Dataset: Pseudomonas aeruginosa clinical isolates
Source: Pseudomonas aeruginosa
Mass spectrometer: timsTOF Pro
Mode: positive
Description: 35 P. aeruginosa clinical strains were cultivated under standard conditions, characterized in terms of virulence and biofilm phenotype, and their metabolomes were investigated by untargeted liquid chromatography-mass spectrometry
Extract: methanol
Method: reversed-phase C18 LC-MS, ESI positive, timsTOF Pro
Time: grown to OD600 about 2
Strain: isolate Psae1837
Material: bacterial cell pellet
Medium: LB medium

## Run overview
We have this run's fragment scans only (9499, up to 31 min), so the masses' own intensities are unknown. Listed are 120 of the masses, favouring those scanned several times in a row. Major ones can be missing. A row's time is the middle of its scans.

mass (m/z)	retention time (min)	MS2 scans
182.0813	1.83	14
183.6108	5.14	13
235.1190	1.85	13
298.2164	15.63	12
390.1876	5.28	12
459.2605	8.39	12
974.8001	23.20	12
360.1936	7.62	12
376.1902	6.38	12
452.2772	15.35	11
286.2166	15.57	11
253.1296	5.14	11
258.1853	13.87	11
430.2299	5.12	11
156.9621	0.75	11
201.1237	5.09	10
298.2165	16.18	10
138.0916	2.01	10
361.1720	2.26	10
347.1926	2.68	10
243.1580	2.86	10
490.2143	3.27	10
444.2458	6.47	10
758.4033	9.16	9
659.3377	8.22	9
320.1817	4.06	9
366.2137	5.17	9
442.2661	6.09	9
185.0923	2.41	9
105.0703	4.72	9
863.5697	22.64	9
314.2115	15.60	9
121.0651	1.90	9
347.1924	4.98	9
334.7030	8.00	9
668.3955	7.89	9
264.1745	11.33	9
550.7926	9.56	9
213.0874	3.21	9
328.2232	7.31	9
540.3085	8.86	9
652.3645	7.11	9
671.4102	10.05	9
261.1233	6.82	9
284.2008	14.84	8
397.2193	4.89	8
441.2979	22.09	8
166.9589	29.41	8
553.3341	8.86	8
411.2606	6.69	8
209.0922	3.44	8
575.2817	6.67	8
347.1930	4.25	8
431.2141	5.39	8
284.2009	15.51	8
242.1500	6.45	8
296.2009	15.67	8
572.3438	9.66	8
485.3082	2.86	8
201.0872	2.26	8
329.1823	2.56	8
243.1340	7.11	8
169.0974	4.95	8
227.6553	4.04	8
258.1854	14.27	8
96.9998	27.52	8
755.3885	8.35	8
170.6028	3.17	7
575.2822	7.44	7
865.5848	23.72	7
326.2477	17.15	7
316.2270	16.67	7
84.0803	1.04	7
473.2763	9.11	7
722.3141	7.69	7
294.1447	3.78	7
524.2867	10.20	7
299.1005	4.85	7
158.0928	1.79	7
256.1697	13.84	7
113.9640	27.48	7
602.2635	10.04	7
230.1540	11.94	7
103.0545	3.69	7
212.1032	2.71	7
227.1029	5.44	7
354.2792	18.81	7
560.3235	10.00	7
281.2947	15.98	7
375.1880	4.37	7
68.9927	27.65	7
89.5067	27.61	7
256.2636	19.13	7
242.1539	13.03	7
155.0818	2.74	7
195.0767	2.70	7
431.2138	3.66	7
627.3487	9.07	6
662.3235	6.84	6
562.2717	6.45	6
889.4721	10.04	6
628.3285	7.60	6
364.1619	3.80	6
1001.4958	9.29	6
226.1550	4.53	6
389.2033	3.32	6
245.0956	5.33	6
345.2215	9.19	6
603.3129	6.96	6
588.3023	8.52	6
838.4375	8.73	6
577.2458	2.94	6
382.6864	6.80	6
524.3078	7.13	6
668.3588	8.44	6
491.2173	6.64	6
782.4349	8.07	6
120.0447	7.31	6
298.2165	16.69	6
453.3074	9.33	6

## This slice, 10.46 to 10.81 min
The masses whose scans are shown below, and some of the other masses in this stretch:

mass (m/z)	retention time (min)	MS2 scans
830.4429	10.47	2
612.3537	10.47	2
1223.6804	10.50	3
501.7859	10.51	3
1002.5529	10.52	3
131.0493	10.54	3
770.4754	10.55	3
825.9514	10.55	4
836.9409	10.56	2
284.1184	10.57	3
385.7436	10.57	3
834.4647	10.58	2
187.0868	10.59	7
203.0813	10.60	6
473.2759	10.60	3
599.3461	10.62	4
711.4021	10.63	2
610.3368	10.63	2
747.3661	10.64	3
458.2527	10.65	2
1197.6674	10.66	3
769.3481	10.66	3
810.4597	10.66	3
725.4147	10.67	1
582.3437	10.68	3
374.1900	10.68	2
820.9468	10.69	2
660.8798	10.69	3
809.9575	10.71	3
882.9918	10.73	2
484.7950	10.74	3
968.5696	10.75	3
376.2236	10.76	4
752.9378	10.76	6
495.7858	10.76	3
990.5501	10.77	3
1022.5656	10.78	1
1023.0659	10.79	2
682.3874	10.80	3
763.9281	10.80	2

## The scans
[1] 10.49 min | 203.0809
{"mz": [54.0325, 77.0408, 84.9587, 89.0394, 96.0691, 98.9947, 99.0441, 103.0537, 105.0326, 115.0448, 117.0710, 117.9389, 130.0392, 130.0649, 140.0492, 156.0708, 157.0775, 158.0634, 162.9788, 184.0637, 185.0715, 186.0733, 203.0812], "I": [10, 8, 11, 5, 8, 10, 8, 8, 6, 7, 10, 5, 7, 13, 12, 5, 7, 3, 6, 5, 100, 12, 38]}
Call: Likely Vasicinone, O=c1c2ccccc2nc2n1CCC2O (C11H10N2O2, [M+H]+). A better scan would help confirm this.
Fragment ions:
89.0394: C7H5+ (loss of C4H6N2O2)
99.0441: C5H7O2+ (loss of C6H4N2)
103.0537: C8H7+ (loss of C3H4N2O2)
117.0710: C9H9+ (loss of C2H2N2O2)
130.0649: C9H8N+ (loss of C2H3NO2)
140.0492: C10H6N+ (loss of CH5NO2)
185.0715: C11H9N2O+ (loss of H2O)
203.0812: C11H11N2O2+ precursor
Structure candidates for C11H10N2O2 [M+H]+, most likely first:
Vasicinone, O=c1c2ccccc2nc2n1CCC2O, p=0.80
not listed, p=0.20

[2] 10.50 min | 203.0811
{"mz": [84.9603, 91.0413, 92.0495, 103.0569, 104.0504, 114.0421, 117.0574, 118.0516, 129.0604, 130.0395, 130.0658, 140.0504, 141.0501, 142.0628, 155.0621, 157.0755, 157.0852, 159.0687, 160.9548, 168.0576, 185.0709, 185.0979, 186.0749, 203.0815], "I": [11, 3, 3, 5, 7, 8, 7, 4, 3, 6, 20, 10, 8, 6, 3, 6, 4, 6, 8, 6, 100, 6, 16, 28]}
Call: [M+H]+ of C11H10N2O2; best candidate, uncertain: Vasicinone, O=c1c2ccccc2nc2n1CCC2O.
Fragment ions:
104.0504: C7H6N+ (loss of C4H5NO2)
130.0658: C9H8N+ (loss of C2H3NO2)
140.0504: C10H6N+ (loss of CH5NO2)
157.0755: C10H9N2+ (loss of CH2O2)
185.0709: C11H9N2O+ (loss of H2O)
203.0815: C11H11N2O2+ precursor
Structure candidates for C11H10N2O2 [M+H]+, most likely first:
Vasicinone, O=c1c2ccccc2nc2n1CCC2O, p=0.56
not listed, p=0.44

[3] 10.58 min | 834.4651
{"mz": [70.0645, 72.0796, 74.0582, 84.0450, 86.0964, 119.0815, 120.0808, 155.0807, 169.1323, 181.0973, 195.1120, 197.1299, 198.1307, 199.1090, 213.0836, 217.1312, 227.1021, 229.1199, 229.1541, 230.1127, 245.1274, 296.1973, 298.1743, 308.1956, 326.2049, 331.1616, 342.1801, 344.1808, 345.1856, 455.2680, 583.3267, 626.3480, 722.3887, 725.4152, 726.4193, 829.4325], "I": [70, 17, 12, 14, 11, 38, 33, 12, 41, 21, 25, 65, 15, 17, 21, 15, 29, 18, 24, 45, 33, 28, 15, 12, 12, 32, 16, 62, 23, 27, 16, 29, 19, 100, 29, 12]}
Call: Small ions: 120.0808 C8H10N+, 119.0815 C4H11N2O2+, 86.0964 C5H12N+, 84.0450 C4H6NO+, 70.0645 C4H8N+.

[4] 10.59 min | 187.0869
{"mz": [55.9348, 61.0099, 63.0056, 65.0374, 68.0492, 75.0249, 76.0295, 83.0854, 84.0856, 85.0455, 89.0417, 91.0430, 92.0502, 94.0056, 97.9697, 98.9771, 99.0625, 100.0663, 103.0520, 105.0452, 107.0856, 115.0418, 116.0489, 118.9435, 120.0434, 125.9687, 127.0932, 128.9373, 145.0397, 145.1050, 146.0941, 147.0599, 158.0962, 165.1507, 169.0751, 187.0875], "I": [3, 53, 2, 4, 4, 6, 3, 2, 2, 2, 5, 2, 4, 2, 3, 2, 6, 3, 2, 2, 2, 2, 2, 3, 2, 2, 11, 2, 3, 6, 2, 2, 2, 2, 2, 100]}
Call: Tentative composition C11H11N2O+.

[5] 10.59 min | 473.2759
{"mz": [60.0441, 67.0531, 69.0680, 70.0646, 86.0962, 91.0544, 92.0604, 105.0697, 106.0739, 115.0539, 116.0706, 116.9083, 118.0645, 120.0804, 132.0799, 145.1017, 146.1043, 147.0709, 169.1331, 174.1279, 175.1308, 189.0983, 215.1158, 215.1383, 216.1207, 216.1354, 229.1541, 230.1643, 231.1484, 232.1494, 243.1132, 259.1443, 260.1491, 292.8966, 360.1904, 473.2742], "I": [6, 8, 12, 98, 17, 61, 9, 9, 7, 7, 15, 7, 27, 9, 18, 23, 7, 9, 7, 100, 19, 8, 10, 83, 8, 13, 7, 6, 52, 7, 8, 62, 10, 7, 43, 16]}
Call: Tentative composition C25H37N4O5+.
Fragment ions:
60.0441: C2H6NO+
70.0646: C4H8N+
86.0962: C5H12N+
91.0544: C7H7+
105.0697: C8H9+
115.0539: C9H7+
116.0706: C5H10NO2+
118.0645: C8H8N+
120.0804: C8H10N+
145.1017: C11H13+
169.1331: C9H17N2O+
174.1279: C12H16N+
189.0983: C6H13N4O3+
216.1354: C9H18N3O3+
229.1541: C11H21N2O3+
243.1132: C14H15N2O2+
259.1443: C15H19N2O2+
473.2742: C25H37N4O5+ precursor

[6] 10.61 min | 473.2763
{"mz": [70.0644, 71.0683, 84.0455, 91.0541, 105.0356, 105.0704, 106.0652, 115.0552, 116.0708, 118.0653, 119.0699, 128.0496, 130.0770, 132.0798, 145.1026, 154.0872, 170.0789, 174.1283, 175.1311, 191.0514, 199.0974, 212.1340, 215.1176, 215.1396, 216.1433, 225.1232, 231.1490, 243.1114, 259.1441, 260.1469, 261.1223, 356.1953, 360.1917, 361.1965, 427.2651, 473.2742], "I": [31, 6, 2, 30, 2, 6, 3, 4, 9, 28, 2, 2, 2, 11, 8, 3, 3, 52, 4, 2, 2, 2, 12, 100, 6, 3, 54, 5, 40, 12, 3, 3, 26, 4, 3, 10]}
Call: Tentative composition C25H37N4O5+.
Fragment ions:
70.0644: C4H8N+
91.0541: C7H7+
105.0704: C8H9+
116.0708: C5H10NO2+
118.0653: C8H8N+
174.1283: C12H16N+
215.1176: C13H15N2O+
215.1396: C10H19N2O3+
231.1490: C14H19N2O+
259.1441: C15H19N2O2+
360.1917: C19H26N3O4+ (loss of C6H11NO)
473.2742: C25H37N4O5+ precursor

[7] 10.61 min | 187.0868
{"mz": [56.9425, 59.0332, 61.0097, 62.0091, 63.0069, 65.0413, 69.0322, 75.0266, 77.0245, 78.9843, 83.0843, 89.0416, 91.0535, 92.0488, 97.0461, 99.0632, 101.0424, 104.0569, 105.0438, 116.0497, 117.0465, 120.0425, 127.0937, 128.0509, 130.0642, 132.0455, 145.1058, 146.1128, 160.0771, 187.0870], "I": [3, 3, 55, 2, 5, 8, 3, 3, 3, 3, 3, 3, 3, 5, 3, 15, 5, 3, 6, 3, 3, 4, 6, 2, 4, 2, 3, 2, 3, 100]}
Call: Tentative composition C11H11N2O+.

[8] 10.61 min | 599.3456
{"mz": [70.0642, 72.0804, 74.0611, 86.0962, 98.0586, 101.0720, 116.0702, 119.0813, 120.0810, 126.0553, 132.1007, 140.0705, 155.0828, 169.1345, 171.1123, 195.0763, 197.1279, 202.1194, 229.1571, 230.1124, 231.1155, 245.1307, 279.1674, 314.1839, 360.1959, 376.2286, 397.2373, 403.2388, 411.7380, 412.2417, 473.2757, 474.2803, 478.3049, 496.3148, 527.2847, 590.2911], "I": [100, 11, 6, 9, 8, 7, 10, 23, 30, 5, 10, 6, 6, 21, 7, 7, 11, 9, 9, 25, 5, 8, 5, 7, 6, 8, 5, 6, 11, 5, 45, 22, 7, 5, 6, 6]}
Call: Small ions: 169.1345 C9H17N2O+, 126.0553 C6H8NO2+, 120.0810 C8H10N+, 119.0813 C4H11N2O2+, 116.0702 C5H10NO2+, 86.0962 C5H12N+, 72.0804 C4H10N+.

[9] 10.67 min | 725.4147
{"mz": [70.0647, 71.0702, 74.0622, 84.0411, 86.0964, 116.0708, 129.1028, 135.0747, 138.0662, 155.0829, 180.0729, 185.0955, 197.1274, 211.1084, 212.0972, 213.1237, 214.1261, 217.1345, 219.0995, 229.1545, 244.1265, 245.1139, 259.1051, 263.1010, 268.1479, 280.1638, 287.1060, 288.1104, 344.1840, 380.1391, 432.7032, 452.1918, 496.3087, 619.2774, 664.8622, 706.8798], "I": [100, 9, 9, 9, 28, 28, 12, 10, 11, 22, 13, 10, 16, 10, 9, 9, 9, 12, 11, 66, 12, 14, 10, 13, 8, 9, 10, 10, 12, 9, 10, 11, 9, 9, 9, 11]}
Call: Small ions: 138.0662 C6H8N3O+, 129.1028 C6H13N2O+, 116.0708 C5H10NO2+, 86.0964 C5H12N+, 70.0647 C4H8N+.

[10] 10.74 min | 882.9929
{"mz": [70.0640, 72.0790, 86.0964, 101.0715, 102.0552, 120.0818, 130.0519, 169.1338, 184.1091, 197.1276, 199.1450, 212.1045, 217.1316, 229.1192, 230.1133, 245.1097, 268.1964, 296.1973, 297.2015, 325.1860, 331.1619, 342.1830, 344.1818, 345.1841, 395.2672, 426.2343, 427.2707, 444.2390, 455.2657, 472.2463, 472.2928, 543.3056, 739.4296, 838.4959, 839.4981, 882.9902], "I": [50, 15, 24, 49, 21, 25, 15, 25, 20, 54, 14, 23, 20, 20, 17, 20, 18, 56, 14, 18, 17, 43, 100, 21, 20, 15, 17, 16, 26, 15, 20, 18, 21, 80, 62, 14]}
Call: Small ions: 169.1338 C9H17N2O+, 102.0552 C4H8NO2+, 101.0715 C4H9N2O+, 86.0964 C5H12N+.

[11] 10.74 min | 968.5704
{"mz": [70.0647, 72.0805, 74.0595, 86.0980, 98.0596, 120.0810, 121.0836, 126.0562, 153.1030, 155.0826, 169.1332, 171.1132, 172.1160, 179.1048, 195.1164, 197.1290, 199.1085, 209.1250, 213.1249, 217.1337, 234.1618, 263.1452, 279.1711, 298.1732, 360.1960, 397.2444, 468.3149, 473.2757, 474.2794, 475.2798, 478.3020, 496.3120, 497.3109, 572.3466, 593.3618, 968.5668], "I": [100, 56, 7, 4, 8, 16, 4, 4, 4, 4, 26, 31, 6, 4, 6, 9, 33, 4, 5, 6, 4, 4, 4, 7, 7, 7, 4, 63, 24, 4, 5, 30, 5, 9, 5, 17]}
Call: Small ions: 171.1132 C8H15N2O2+, 120.0810 C8H10N+, 74.0595 C3H8NO+, 72.0805 C4H10N+, 70.0647 C4H8N+.

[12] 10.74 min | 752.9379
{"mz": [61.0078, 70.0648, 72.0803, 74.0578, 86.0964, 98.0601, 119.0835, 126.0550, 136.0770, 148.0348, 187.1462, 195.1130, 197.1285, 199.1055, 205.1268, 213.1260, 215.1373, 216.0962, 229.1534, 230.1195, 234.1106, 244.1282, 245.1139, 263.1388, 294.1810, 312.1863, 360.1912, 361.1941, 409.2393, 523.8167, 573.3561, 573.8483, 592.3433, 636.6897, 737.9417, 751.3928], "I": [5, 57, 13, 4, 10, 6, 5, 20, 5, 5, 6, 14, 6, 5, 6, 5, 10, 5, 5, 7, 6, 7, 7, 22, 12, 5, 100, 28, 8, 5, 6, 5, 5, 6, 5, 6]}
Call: Small ions: 126.0550 C6H8NO2+, 98.0601 C5H8NO+, 86.0964 C5H12N+, 72.0803 C4H10N+, 70.0648 C4H8N+.

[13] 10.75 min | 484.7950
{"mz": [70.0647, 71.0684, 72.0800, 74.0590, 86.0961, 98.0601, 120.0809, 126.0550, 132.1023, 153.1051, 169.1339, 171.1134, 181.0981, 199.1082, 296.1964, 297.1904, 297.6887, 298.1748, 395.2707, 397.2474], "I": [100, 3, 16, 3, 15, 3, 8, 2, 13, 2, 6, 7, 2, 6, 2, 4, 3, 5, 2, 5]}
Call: Small ions: 171.1134 C8H15N2O2+, 169.1339 C9H17N2O+, 132.1023 C6H14NO2+, 120.0809 C8H10N+, 86.0961 C5H12N+, 70.0647 C4H8N+.

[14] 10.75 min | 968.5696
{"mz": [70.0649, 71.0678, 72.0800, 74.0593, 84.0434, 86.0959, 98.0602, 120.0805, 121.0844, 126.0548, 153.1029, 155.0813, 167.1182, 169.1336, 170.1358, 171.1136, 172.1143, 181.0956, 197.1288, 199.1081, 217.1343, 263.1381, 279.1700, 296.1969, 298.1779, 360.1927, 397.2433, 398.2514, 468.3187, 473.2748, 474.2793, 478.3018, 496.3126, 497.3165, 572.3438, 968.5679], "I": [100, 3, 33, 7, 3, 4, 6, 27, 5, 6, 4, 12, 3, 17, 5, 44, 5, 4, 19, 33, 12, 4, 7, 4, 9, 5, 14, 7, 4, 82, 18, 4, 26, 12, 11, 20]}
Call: Small ions: 120.0805 C8H10N+, 98.0602 C5H8NO+, 70.0649 C4H8N+.

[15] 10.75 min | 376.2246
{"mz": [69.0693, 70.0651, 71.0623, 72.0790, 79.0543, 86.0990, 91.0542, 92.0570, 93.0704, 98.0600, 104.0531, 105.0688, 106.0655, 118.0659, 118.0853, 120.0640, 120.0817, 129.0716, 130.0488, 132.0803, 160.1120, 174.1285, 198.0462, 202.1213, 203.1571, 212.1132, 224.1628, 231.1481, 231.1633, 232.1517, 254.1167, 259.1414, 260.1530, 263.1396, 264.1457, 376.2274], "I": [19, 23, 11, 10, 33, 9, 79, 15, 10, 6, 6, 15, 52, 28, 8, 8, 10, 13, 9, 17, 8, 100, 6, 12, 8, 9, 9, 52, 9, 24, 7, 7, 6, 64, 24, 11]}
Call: Tentative composition C20H30N3O4+. A better scan would help confirm this.
Fragment ions:
69.0693: C5H9+
70.0651: C4H8N+
79.0543: C6H7+
91.0542: C7H7+
93.0704: C7H9+
98.0600: C5H8NO+
106.0655: C7H8N+
118.0659: C8H8N+
120.0817: C8H10N+
132.0803: C9H10N+
160.1120: C11H14N+
174.1285: C12H16N+
263.1396: C14H19N2O3+ (loss of C6H11NO)
376.2274: C20H30N3O4+ precursor

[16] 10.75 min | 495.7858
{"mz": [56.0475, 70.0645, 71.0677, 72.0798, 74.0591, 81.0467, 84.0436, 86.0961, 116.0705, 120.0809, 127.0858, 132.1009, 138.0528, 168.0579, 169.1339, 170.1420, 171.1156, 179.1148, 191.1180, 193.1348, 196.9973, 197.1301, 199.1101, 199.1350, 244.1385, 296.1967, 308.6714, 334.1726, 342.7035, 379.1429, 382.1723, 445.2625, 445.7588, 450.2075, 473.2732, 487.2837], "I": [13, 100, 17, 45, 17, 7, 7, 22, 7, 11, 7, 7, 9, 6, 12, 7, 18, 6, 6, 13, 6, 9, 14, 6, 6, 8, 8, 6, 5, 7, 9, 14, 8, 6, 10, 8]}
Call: Small ions: 169.1339 C9H17N2O+, 120.0809 C8H10N+, 116.0705 C5H10NO2+, 86.0961 C5H12N+, 70.0645 C4H8N+.

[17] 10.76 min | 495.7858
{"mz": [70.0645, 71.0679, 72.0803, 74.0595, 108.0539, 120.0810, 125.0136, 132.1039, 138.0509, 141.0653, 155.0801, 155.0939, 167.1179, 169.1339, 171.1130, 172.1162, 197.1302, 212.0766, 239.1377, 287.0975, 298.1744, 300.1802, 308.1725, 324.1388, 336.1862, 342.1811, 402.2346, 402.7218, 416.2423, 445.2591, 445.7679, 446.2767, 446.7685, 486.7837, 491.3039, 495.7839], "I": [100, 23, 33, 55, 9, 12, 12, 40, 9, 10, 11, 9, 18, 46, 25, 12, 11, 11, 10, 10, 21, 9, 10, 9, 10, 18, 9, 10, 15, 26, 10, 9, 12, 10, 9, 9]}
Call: Small ions: 171.1130 C8H15N2O2+, 169.1339 C9H17N2O+, 120.0810 C8H10N+, 74.0595 C3H8NO+, 72.0803 C4H10N+, 70.0645 C4H8N+.

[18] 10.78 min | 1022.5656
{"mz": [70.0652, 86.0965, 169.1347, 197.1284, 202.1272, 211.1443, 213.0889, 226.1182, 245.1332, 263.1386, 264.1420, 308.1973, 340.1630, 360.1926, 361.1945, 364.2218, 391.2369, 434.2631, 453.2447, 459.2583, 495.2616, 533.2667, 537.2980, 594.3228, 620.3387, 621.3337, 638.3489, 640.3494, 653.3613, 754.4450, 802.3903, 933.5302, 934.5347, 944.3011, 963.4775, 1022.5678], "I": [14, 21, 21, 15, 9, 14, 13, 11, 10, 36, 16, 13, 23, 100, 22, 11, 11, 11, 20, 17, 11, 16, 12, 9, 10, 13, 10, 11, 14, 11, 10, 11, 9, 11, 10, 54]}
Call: Small ions: 86.0965 C5H12N+, 70.0652 C4H8N+.

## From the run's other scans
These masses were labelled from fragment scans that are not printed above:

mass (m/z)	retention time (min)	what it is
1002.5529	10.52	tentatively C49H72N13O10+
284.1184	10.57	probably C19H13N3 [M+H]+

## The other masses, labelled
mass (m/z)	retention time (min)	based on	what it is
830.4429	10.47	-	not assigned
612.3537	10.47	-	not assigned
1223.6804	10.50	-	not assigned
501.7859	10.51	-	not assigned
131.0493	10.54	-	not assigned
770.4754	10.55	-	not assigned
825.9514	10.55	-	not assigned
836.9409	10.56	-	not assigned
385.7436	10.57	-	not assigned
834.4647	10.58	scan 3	not assigned
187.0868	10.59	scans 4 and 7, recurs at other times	tentatively C11H11N2O+ (perhaps background, or a peak's tail)
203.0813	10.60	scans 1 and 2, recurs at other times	likely Vasicinone, C11H10N2O2 [M+H]+ (perhaps background, or a peak's tail)
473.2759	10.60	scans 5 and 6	tentatively C25H37N4O5+
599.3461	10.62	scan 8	not assigned
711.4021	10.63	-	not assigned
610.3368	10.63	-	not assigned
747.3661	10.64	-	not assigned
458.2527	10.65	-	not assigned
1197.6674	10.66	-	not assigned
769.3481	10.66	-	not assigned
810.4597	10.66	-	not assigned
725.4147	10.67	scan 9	not assigned
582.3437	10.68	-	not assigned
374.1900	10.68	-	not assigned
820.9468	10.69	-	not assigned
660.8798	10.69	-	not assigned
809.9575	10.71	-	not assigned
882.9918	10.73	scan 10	not assigned
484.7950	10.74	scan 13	not assigned
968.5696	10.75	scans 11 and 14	not assigned
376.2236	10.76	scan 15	tentatively C20H30N3O4+
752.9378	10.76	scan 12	not assigned
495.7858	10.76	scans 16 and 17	not assigned
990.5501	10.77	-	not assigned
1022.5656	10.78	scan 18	not assigned
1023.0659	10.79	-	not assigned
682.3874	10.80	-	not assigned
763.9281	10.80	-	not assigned